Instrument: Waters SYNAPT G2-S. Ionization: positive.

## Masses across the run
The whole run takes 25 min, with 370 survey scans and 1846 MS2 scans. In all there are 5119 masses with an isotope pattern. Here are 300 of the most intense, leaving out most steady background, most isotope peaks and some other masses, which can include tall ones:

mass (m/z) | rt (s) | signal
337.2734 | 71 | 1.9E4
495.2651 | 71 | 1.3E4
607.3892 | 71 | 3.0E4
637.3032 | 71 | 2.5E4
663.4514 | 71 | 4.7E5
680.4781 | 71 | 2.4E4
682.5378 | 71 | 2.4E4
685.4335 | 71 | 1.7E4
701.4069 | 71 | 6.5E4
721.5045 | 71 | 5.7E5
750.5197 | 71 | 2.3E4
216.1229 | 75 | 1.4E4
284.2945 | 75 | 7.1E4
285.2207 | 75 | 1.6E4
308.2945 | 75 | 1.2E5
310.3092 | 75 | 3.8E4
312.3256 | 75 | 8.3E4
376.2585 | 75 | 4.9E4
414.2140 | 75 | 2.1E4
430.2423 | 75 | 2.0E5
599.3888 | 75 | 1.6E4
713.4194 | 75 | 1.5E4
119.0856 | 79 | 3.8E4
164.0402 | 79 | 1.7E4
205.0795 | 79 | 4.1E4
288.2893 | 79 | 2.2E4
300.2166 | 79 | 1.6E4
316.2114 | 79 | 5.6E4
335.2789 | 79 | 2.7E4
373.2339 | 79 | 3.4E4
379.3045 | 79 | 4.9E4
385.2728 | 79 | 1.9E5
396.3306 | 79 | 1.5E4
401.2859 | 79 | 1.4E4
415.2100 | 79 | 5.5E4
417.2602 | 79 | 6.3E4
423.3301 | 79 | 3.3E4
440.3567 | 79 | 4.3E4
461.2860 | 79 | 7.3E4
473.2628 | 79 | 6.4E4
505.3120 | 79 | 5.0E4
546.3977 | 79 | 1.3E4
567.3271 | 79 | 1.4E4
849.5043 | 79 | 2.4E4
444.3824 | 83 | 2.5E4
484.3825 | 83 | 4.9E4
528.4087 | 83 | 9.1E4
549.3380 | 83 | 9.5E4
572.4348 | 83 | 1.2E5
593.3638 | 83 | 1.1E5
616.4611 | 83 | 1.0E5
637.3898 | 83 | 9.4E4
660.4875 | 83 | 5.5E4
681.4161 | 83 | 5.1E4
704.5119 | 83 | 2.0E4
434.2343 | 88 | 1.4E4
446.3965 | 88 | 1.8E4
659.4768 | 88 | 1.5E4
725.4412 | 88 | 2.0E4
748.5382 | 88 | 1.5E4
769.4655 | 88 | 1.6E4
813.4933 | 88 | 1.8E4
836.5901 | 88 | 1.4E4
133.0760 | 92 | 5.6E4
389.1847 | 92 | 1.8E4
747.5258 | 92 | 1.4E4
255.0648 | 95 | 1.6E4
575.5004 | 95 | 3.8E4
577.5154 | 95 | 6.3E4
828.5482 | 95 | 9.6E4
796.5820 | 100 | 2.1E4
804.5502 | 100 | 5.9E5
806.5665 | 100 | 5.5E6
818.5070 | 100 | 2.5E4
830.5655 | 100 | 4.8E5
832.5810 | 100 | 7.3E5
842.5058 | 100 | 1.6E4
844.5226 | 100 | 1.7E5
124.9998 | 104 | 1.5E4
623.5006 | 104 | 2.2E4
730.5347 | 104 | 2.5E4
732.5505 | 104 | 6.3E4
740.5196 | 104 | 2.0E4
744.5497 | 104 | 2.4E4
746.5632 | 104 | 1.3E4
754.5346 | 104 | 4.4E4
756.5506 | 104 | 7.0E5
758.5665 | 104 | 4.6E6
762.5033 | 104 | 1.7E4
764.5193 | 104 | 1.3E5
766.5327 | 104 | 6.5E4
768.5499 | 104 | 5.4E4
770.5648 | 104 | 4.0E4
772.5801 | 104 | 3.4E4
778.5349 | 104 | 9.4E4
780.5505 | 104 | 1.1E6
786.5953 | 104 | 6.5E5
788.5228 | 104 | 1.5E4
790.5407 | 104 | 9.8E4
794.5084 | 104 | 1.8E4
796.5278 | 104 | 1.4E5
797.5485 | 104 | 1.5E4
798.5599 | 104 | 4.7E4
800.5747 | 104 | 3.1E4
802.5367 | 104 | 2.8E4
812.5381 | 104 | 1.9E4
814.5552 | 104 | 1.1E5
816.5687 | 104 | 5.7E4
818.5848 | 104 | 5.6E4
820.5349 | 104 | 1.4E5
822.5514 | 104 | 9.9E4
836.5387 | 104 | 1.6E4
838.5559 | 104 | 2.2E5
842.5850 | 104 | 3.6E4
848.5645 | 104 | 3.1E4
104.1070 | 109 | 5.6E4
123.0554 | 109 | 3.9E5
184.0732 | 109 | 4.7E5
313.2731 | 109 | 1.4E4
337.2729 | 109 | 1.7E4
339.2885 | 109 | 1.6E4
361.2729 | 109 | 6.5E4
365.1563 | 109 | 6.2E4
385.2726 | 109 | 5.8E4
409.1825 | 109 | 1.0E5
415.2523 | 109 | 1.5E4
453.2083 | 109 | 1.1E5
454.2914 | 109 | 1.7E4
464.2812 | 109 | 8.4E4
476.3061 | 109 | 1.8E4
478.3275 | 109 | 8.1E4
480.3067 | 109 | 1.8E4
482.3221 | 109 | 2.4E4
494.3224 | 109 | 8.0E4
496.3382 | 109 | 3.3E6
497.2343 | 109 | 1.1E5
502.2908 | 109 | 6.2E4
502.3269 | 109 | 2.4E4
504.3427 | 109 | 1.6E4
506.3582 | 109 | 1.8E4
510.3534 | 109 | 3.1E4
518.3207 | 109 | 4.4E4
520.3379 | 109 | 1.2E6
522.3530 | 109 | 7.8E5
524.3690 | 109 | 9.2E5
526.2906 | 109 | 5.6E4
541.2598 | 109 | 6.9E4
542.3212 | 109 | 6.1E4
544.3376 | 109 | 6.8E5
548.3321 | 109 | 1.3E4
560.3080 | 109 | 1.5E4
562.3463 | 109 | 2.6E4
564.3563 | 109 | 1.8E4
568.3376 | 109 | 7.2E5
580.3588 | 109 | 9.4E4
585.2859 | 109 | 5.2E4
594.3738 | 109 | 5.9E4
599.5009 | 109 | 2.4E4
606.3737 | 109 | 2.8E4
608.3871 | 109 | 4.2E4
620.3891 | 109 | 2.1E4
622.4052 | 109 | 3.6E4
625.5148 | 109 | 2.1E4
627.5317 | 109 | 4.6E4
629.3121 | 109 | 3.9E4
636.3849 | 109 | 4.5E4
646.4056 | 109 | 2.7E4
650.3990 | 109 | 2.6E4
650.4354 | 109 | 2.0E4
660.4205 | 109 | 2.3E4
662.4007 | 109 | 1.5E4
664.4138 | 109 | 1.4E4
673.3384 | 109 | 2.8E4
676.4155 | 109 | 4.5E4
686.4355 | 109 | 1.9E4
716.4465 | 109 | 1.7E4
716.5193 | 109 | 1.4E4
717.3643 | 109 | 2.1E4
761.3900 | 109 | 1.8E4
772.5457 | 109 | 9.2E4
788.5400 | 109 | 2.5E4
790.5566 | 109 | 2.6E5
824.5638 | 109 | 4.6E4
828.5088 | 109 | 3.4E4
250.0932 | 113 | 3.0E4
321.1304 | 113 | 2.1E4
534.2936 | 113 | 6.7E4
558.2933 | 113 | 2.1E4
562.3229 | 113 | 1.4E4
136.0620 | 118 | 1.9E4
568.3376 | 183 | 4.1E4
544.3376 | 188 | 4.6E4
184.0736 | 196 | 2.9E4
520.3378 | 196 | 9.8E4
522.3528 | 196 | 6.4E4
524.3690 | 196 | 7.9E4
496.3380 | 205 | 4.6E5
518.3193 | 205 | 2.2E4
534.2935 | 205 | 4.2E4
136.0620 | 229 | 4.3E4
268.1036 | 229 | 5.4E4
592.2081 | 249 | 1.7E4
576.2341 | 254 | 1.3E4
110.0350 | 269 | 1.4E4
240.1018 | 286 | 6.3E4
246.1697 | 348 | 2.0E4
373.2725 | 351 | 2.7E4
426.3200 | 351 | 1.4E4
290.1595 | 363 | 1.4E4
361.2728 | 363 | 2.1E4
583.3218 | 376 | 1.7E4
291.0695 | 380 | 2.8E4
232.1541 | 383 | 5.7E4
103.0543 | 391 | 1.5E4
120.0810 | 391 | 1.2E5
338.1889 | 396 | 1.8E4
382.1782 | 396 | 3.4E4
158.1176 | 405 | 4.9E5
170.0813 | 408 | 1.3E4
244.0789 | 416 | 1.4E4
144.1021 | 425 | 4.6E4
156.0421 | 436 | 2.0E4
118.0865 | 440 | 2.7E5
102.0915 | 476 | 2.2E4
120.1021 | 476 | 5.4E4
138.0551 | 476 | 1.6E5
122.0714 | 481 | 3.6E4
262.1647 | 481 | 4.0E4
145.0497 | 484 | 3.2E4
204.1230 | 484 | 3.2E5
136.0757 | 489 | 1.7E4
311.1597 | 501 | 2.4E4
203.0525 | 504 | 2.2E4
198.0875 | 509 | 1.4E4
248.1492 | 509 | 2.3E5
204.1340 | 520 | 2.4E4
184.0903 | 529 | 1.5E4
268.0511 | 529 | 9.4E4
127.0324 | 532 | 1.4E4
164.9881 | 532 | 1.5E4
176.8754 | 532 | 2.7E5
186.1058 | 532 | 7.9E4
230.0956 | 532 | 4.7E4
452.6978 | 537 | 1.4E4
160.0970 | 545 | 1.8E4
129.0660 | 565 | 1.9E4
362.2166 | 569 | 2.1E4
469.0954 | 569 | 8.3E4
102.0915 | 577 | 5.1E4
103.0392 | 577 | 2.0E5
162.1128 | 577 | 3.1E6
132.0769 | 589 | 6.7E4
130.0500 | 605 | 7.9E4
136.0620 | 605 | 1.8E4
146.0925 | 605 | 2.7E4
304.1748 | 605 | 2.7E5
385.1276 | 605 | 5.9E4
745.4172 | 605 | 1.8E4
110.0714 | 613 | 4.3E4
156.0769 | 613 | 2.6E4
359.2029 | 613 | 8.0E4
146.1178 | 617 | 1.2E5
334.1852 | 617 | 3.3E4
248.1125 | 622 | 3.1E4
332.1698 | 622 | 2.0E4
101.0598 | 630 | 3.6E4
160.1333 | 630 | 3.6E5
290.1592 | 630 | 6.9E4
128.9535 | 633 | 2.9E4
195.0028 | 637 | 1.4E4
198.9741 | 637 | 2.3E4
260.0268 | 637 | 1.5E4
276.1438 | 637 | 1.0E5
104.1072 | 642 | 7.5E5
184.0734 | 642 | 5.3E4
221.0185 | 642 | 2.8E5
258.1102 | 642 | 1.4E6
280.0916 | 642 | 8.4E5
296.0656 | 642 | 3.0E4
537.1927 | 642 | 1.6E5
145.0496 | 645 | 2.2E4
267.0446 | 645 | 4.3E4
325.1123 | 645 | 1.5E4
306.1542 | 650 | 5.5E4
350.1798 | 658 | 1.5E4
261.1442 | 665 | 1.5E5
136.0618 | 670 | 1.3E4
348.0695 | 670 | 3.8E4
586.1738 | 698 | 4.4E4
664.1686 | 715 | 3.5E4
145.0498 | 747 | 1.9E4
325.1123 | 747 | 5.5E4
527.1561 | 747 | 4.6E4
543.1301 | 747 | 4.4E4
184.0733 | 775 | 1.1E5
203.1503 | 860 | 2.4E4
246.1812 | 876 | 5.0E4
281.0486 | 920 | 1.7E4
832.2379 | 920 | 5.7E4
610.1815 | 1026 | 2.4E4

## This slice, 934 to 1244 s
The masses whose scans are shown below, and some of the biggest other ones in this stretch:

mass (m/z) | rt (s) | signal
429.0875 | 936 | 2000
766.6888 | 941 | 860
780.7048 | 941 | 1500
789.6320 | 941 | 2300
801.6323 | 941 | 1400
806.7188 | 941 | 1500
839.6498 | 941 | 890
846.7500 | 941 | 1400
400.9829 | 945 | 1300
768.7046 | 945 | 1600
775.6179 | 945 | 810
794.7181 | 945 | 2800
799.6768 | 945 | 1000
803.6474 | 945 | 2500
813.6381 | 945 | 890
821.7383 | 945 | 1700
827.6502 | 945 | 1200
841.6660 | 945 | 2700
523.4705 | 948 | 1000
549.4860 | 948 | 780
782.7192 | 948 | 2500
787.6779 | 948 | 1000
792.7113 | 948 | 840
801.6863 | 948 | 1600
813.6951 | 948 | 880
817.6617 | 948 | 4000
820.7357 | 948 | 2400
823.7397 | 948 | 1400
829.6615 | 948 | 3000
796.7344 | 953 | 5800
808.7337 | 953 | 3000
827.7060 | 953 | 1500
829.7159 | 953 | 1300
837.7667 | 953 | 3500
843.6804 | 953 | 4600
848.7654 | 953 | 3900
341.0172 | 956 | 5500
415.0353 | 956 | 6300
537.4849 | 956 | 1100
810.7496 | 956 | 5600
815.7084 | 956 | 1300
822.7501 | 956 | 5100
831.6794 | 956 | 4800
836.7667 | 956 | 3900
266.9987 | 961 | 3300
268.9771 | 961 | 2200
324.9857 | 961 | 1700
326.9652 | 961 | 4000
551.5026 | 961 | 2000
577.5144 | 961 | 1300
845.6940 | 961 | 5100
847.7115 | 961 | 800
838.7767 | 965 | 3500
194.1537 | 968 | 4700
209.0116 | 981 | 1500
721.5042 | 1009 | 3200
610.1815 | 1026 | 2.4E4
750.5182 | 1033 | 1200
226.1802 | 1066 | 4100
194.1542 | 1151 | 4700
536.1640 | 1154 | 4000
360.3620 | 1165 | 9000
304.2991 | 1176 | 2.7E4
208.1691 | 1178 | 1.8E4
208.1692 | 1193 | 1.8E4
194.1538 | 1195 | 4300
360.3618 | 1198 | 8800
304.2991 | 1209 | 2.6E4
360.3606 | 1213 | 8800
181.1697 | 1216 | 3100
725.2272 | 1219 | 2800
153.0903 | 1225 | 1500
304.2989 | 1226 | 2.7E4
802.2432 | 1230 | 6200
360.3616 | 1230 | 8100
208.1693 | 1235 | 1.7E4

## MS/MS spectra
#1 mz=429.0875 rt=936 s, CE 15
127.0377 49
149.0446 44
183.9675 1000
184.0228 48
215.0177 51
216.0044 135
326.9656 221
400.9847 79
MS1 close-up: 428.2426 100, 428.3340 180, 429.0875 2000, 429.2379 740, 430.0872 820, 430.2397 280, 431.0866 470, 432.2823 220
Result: Likely siloxane background ion. A better scan would help confirm this. The spectrum may be mixed.

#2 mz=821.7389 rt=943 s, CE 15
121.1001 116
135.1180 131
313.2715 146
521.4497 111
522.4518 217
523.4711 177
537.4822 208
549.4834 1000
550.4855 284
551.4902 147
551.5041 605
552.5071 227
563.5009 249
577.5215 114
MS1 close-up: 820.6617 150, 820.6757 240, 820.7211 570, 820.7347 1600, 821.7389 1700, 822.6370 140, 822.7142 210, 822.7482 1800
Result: The ion is C51H98NO6+. What was isolated is the M+1 isotope of that ion.

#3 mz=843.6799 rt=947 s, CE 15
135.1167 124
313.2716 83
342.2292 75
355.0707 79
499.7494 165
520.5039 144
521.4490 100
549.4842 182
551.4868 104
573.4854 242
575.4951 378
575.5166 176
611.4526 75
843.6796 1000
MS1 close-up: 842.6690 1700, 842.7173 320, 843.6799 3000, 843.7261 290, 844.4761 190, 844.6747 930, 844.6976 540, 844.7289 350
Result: Ion formula probably C51H96KO6+. Another ion of the same compound would help confirm this.

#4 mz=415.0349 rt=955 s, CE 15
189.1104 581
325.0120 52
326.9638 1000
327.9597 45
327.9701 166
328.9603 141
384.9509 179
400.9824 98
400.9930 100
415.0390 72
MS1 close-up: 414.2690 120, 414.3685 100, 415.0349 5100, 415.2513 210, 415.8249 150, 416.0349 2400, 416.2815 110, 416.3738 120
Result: Likely inorganic or metal-containing ion. A better scan would help confirm this.

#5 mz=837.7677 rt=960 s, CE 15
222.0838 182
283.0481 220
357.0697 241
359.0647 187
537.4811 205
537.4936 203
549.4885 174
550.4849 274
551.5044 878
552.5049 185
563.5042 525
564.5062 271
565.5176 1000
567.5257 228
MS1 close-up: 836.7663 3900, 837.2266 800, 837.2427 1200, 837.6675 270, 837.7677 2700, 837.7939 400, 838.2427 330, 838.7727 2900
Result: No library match. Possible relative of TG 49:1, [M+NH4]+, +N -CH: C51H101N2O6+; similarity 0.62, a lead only. No confident formula. The spectrum may be mixed.

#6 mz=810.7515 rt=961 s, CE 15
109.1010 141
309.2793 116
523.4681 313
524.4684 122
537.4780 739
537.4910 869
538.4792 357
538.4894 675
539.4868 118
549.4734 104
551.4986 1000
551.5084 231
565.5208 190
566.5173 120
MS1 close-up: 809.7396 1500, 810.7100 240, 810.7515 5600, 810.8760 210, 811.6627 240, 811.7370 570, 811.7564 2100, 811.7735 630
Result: The ion is C50H100NO6+.

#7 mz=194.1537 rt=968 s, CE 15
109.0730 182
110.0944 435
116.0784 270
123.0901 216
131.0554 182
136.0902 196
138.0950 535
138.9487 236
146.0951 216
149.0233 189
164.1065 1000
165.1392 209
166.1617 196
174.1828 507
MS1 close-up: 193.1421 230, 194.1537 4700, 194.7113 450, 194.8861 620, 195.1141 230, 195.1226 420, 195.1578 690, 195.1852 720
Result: Ion formula probably C12H20NO+. Some main peaks are unassigned, so the spectrum may be mixed.

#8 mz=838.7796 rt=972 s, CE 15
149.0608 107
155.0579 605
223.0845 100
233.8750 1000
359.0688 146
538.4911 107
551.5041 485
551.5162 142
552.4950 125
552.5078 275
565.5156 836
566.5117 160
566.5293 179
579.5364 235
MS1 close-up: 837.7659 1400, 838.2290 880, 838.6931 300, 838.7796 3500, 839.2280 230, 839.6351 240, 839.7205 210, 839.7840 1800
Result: Ion formula probably C52H104NO6+.

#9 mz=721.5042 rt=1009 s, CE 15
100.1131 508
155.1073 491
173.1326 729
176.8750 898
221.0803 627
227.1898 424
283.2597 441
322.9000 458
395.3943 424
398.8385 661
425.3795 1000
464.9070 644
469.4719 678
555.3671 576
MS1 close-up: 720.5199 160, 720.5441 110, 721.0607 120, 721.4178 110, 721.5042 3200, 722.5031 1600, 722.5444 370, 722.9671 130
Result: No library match. No confident formula. Low-mass fragments fit 173.1326 C13H17+, 100.1131 C6H14N+.

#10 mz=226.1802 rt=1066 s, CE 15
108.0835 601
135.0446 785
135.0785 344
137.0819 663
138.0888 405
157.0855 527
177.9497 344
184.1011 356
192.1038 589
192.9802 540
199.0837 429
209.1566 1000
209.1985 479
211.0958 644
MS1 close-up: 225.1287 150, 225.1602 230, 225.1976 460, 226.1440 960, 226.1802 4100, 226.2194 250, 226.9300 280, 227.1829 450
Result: Ion formula probably C13H24NO2+. A better scan would help confirm this. Some main peaks are unassigned, so the spectrum may be mixed.

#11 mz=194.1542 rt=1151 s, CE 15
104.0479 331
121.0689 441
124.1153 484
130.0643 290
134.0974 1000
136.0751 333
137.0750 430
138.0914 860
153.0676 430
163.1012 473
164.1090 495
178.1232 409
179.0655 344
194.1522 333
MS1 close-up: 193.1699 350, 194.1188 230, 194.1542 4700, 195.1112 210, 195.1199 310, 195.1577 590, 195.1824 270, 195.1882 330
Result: Ion formula probably C12H20NO+. Some main peaks are unassigned, so the spectrum may be mixed.

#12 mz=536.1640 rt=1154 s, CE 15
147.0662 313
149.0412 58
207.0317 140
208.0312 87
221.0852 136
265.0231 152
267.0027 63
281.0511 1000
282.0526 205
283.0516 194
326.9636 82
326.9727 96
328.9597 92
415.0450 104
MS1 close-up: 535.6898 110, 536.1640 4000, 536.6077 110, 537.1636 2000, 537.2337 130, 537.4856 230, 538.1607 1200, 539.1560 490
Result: Likely siloxane background ion.

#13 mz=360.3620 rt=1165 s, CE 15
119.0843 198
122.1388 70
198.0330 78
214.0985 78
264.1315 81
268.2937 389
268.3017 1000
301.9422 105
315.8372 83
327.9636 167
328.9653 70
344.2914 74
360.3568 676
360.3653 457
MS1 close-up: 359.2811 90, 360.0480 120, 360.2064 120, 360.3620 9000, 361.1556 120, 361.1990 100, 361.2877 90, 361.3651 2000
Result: Tentatively Cetalkonium, CCCCCCCCCCCCCCCC[N+](C)(C)Cc1ccccc1 or a related isomer (C25H46N, [M]+).
Ranked candidates for C25H46N [M]+: Cetalkonium, CCCCCCCCCCCCCCCC[N+](C)(C)Cc1ccccc1, p=0.34 | other, p=0.66
Annotated peaks: m/z 360.3653 C25H46N+ precursor | m/z 268.3017 C18H38N+ (loss of C7H8)

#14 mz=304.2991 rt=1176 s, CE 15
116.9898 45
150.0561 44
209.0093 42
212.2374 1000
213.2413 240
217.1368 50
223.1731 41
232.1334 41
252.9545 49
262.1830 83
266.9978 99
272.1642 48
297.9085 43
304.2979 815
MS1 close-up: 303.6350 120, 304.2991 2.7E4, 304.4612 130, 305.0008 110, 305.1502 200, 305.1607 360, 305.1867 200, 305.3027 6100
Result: Tentatively Benzododecinium, CCCCCCCCCCCC[N+](C)(C)Cc1ccccc1 or a related isomer (C21H38N, [M]+).
Annotated peaks: m/z 304.2979 C21H38N+ precursor | m/z 212.2374 C14H30N+ (loss of C7H8)

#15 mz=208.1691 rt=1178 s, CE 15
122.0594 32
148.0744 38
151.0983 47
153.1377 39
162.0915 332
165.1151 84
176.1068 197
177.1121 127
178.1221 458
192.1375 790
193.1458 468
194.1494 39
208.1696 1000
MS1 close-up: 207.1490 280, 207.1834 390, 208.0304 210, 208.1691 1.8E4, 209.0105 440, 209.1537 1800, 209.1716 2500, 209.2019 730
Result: Ion formula probably C13H22NO+.
Ranked candidates for C13H21NO [M+H]+: CC(C)(C)c1ccc(O)c(C(C)(C)C)n1 (in silico), p=0.13 | other, p=0.87
Annotated peaks: m/z 208.1696 C13H22NO+ precursor | m/z 193.1458 C12H19NO+• | m/z 192.1375 C12H18NO+ (loss of CH4) | m/z 178.1221 C11H16NO+ (loss of C2H6) | m/z 165.1151 C10H15NO+• | m/z 122.0594 C7H8NO+ (loss of C6H14)

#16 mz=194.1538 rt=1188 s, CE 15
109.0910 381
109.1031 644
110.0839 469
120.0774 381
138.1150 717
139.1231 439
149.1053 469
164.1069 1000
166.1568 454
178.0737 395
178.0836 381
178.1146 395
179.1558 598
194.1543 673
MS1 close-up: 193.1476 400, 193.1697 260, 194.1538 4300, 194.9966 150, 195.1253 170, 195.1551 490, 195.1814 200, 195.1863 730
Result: Ion formula probably C12H20NO+. Some main peaks are unassigned, so the spectrum may be mixed.

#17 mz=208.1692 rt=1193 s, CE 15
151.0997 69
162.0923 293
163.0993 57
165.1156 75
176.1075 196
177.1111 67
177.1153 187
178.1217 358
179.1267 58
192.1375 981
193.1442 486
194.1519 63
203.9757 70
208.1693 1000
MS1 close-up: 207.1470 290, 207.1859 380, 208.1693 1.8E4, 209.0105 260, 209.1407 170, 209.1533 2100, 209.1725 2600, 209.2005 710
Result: Ion formula probably C13H22NO+.
Ranked candidates for C13H21NO [M+H]+: CC(C)(C)c1ccc(O)c(C(C)(C)C)n1 (in silico), p=0.13 | other, p=0.87
Annotated peaks: m/z 208.1693 C13H22NO+ precursor | m/z 192.1375 C12H18NO+ (loss of CH4) | m/z 178.1217 C11H16NO+ (loss of C2H6)

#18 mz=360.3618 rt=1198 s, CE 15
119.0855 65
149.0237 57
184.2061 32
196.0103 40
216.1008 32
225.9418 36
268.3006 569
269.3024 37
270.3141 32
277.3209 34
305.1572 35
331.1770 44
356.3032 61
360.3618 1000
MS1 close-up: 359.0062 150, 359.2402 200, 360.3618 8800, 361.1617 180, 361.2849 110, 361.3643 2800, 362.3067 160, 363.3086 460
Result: Tentatively Cetalkonium, CCCCCCCCCCCCCCCC[N+](C)(C)Cc1ccccc1 or a related isomer (C25H46N, [M]+). Class: Benzene and substituted derivatives.
Annotated peaks: m/z 360.3618 C25H46N+ precursor | m/z 270.3141 C18H40N+ (loss of C7H6) | m/z 268.3006 C18H38N+ (loss of C7H8) | m/z 184.2061 C12H26N+ | m/z 119.0855 C9H11+

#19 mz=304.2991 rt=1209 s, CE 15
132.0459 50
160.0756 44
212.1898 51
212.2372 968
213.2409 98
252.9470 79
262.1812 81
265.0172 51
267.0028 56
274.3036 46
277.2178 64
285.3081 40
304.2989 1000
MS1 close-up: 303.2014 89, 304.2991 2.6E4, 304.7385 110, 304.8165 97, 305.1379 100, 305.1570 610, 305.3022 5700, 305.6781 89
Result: Tentatively Benzododecinium, CCCCCCCCCCCC[N+](C)(C)Cc1ccccc1 or a related isomer (C21H38N, [M]+).
Annotated peaks: m/z 304.2989 C21H38N+ precursor | m/z 212.2372 C14H30N+ (loss of C7H8)

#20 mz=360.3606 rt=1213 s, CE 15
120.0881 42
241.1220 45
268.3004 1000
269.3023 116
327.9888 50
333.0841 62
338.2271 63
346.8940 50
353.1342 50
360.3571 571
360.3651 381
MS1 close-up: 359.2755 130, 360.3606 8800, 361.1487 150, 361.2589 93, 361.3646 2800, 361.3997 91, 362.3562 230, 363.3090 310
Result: Tentatively Cetalkonium, CCCCCCCCCCCCCCCC[N+](C)(C)Cc1ccccc1 or a related isomer (C25H46N, [M]+). Class: Benzene and substituted derivatives.
Annotated peaks: m/z 360.3651 C25H46N+ precursor | m/z 268.3004 C18H38N+ (loss of C7H8)

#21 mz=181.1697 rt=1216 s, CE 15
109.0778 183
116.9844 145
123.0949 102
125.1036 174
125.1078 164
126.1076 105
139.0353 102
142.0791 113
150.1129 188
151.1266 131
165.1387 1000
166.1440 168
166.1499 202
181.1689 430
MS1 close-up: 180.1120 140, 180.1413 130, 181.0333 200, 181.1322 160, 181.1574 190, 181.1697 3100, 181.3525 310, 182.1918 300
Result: Ion C11H21N2+, likely [M+H]+ of C11H20N2; structure open. Some main peaks are unassigned, so the spectrum may be mixed.

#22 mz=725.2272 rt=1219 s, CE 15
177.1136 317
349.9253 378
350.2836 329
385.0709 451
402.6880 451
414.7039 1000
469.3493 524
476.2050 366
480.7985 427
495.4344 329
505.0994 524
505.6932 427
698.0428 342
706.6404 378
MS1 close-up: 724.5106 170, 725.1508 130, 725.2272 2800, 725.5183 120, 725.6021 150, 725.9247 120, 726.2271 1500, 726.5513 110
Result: Ion formula probably C33H41O18+. A better scan would help confirm this. Some main peaks are unassigned, so the spectrum may be mixed.

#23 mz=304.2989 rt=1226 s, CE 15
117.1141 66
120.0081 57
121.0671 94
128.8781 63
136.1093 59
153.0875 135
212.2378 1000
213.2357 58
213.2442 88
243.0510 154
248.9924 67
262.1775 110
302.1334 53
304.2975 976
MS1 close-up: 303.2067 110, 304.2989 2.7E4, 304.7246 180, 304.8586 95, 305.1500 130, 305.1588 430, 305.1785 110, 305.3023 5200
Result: Tentatively Benzododecinium, CCCCCCCCCCCC[N+](C)(C)Cc1ccccc1 or a related isomer (C21H38N, [M]+).
Annotated peaks: m/z 304.2975 C21H38N+ precursor | m/z 212.2378 C14H30N+ (loss of C7H8)

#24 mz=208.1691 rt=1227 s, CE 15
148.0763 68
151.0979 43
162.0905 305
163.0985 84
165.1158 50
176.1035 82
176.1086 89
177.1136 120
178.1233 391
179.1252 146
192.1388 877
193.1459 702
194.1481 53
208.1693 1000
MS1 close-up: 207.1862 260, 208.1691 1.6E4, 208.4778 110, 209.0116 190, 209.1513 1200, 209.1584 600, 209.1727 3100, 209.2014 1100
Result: Ion formula probably C13H22NO+.
Ranked candidates for C13H21NO [M+H]+: CC(C)(C)c1ccc(O)c(C(C)(C)C)n1 (in silico), p=0.13 | other, p=0.87
Annotated peaks: m/z 208.1693 C13H22NO+ precursor | m/z 193.1459 C12H19NO+• | m/z 192.1388 C12H18NO+ (loss of CH4) | m/z 178.1233 C11H16NO+ (loss of C2H6)

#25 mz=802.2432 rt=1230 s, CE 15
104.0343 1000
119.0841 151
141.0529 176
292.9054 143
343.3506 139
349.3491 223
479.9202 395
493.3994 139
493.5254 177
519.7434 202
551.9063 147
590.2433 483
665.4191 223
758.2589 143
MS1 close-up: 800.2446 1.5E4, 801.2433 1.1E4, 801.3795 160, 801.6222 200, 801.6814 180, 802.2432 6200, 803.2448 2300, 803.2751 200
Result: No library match. No confident formula. Losses from the precursor: CO2 to 758.2589. Low-mass fragments fit 104.0343 C3H6NO3+.

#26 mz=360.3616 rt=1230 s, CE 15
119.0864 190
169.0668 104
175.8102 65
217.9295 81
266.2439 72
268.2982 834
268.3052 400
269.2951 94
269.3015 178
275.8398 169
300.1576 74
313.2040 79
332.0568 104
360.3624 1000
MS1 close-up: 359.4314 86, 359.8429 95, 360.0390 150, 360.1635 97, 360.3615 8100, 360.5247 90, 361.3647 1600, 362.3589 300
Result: The ion is C25H46N+.

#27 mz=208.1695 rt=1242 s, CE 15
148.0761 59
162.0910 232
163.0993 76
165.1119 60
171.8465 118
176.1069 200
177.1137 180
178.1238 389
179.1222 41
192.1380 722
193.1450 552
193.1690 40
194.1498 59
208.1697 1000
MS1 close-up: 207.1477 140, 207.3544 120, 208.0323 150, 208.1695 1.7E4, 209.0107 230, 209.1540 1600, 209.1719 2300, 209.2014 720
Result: Ion formula probably C13H22NO+. Another ion of the same compound would help confirm this.

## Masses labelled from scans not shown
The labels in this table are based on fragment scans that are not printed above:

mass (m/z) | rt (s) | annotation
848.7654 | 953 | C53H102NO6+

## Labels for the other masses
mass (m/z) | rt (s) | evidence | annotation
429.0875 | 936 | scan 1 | probably a siloxane background ion
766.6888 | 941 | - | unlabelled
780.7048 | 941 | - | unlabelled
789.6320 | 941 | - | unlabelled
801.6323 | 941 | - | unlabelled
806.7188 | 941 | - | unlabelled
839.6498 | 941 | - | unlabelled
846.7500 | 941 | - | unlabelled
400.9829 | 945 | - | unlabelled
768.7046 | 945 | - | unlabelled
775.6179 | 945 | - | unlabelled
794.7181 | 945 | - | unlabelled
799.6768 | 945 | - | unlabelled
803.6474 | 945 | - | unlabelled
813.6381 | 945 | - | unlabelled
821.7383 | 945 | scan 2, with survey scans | probably an isotope peak of 820.7357
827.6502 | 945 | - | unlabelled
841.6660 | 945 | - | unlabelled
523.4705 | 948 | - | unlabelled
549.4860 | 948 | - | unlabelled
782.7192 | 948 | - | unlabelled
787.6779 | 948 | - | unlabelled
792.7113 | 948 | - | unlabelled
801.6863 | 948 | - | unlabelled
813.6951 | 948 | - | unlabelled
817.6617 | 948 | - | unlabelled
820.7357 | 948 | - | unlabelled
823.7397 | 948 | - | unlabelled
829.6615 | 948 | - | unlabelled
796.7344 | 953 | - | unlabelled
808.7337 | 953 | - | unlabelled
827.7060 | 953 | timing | probably [M+Na]+ of the molecule that gives 843.6804 (tentatively C51H96O6)
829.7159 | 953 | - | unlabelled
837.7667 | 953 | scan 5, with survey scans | probably an isotope peak of 836.7667
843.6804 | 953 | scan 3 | tentatively C51H96KO6+, which with 827.7060 and 822.7501 fits [M+K]+ of C51H96O6
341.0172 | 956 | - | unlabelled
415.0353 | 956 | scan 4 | probably an inorganic or metal-containing ion
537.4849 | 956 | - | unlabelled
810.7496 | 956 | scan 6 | probably C50H100NO6+, which with 815.7084 and 831.6794 fits [M+NH4]+ of C50H96O6
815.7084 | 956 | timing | probably [M+Na]+ of the molecule that gives 810.7496 (C50H96O6)
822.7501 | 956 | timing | probably [M+NH4]+ of the molecule that gives 843.6804 (tentatively C51H96O6)
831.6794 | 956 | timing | probably [M+K]+ of the molecule that gives 810.7496 (C50H96O6)
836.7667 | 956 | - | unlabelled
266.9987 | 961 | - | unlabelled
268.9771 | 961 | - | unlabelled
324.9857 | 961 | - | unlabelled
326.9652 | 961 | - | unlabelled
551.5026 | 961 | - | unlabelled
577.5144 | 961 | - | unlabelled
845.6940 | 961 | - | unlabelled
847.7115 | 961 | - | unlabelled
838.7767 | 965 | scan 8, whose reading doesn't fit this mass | unlabelled
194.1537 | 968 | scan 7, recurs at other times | tentatively C12H20NO+ (the spectrum may be mixed) (perhaps background, or a peak's tail)
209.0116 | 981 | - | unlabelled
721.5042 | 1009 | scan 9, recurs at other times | unlabelled (perhaps background, or a peak's tail)
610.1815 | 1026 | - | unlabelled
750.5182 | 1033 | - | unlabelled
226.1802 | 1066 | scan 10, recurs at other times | tentatively C13H24NO2+ (the spectrum may be mixed) (perhaps background, or a peak's tail)
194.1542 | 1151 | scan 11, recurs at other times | tentatively C12H20NO+ (the spectrum may be mixed) (perhaps background, or a peak's tail)
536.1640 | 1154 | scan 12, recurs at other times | probably a siloxane background ion (perhaps background, or a peak's tail)
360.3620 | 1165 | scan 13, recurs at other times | tentatively Cetalkonium or an isomer, C25H46N [M]+, usually a lab contaminant (perhaps background, or a peak's tail)
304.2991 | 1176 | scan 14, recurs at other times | tentatively Benzododecinium or an isomer, C21H38N [M]+, usually a lab contaminant (perhaps background, or a peak's tail)
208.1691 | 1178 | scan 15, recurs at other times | tentatively C13H22NO+ (perhaps background, or a peak's tail)
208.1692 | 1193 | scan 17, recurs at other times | tentatively C13H22NO+ (perhaps background, or a peak's tail)
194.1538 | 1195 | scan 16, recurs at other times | tentatively C12H20NO+ (the spectrum may be mixed) (perhaps background, or a peak's tail)
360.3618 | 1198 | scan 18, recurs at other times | tentatively Cetalkonium or an isomer, C25H46N [M]+, usually a lab contaminant (perhaps background, or a peak's tail)
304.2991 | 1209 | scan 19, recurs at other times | tentatively Benzododecinium or an isomer, C21H38N [M]+, usually a lab contaminant (perhaps background, or a peak's tail)
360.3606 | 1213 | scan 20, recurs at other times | tentatively Cetalkonium or an isomer, C25H46N [M]+, usually a lab contaminant (perhaps background, or a peak's tail)
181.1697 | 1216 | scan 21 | probably C11H20N2 [M+H]+ (the spectrum may be mixed)
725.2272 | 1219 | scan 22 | tentatively C33H41O18+ (the spectrum may be mixed)
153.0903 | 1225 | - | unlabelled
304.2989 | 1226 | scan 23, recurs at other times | tentatively Benzododecinium or an isomer, C21H38N [M]+, usually a lab contaminant (perhaps background, or a peak's tail)
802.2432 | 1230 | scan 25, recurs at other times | unlabelled (perhaps background, or a peak's tail)
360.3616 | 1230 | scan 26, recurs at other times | probably C25H46N+ (perhaps background, or a peak's tail)
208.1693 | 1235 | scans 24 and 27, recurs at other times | tentatively C13H22NO+ (perhaps background, or a peak's tail)

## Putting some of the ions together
- At 953 s, 3 masses probably come from one molecule, C51H96O6: 843.6804 [M+K]+, 827.7060 [M+Na]+ and 822.7501 [M+NH4]+.
- At 956 s, 3 masses probably come from one molecule, C50H96O6: 810.7496 [M+NH4]+, 815.7084 [M+Na]+ and 831.6794 [M+K]+.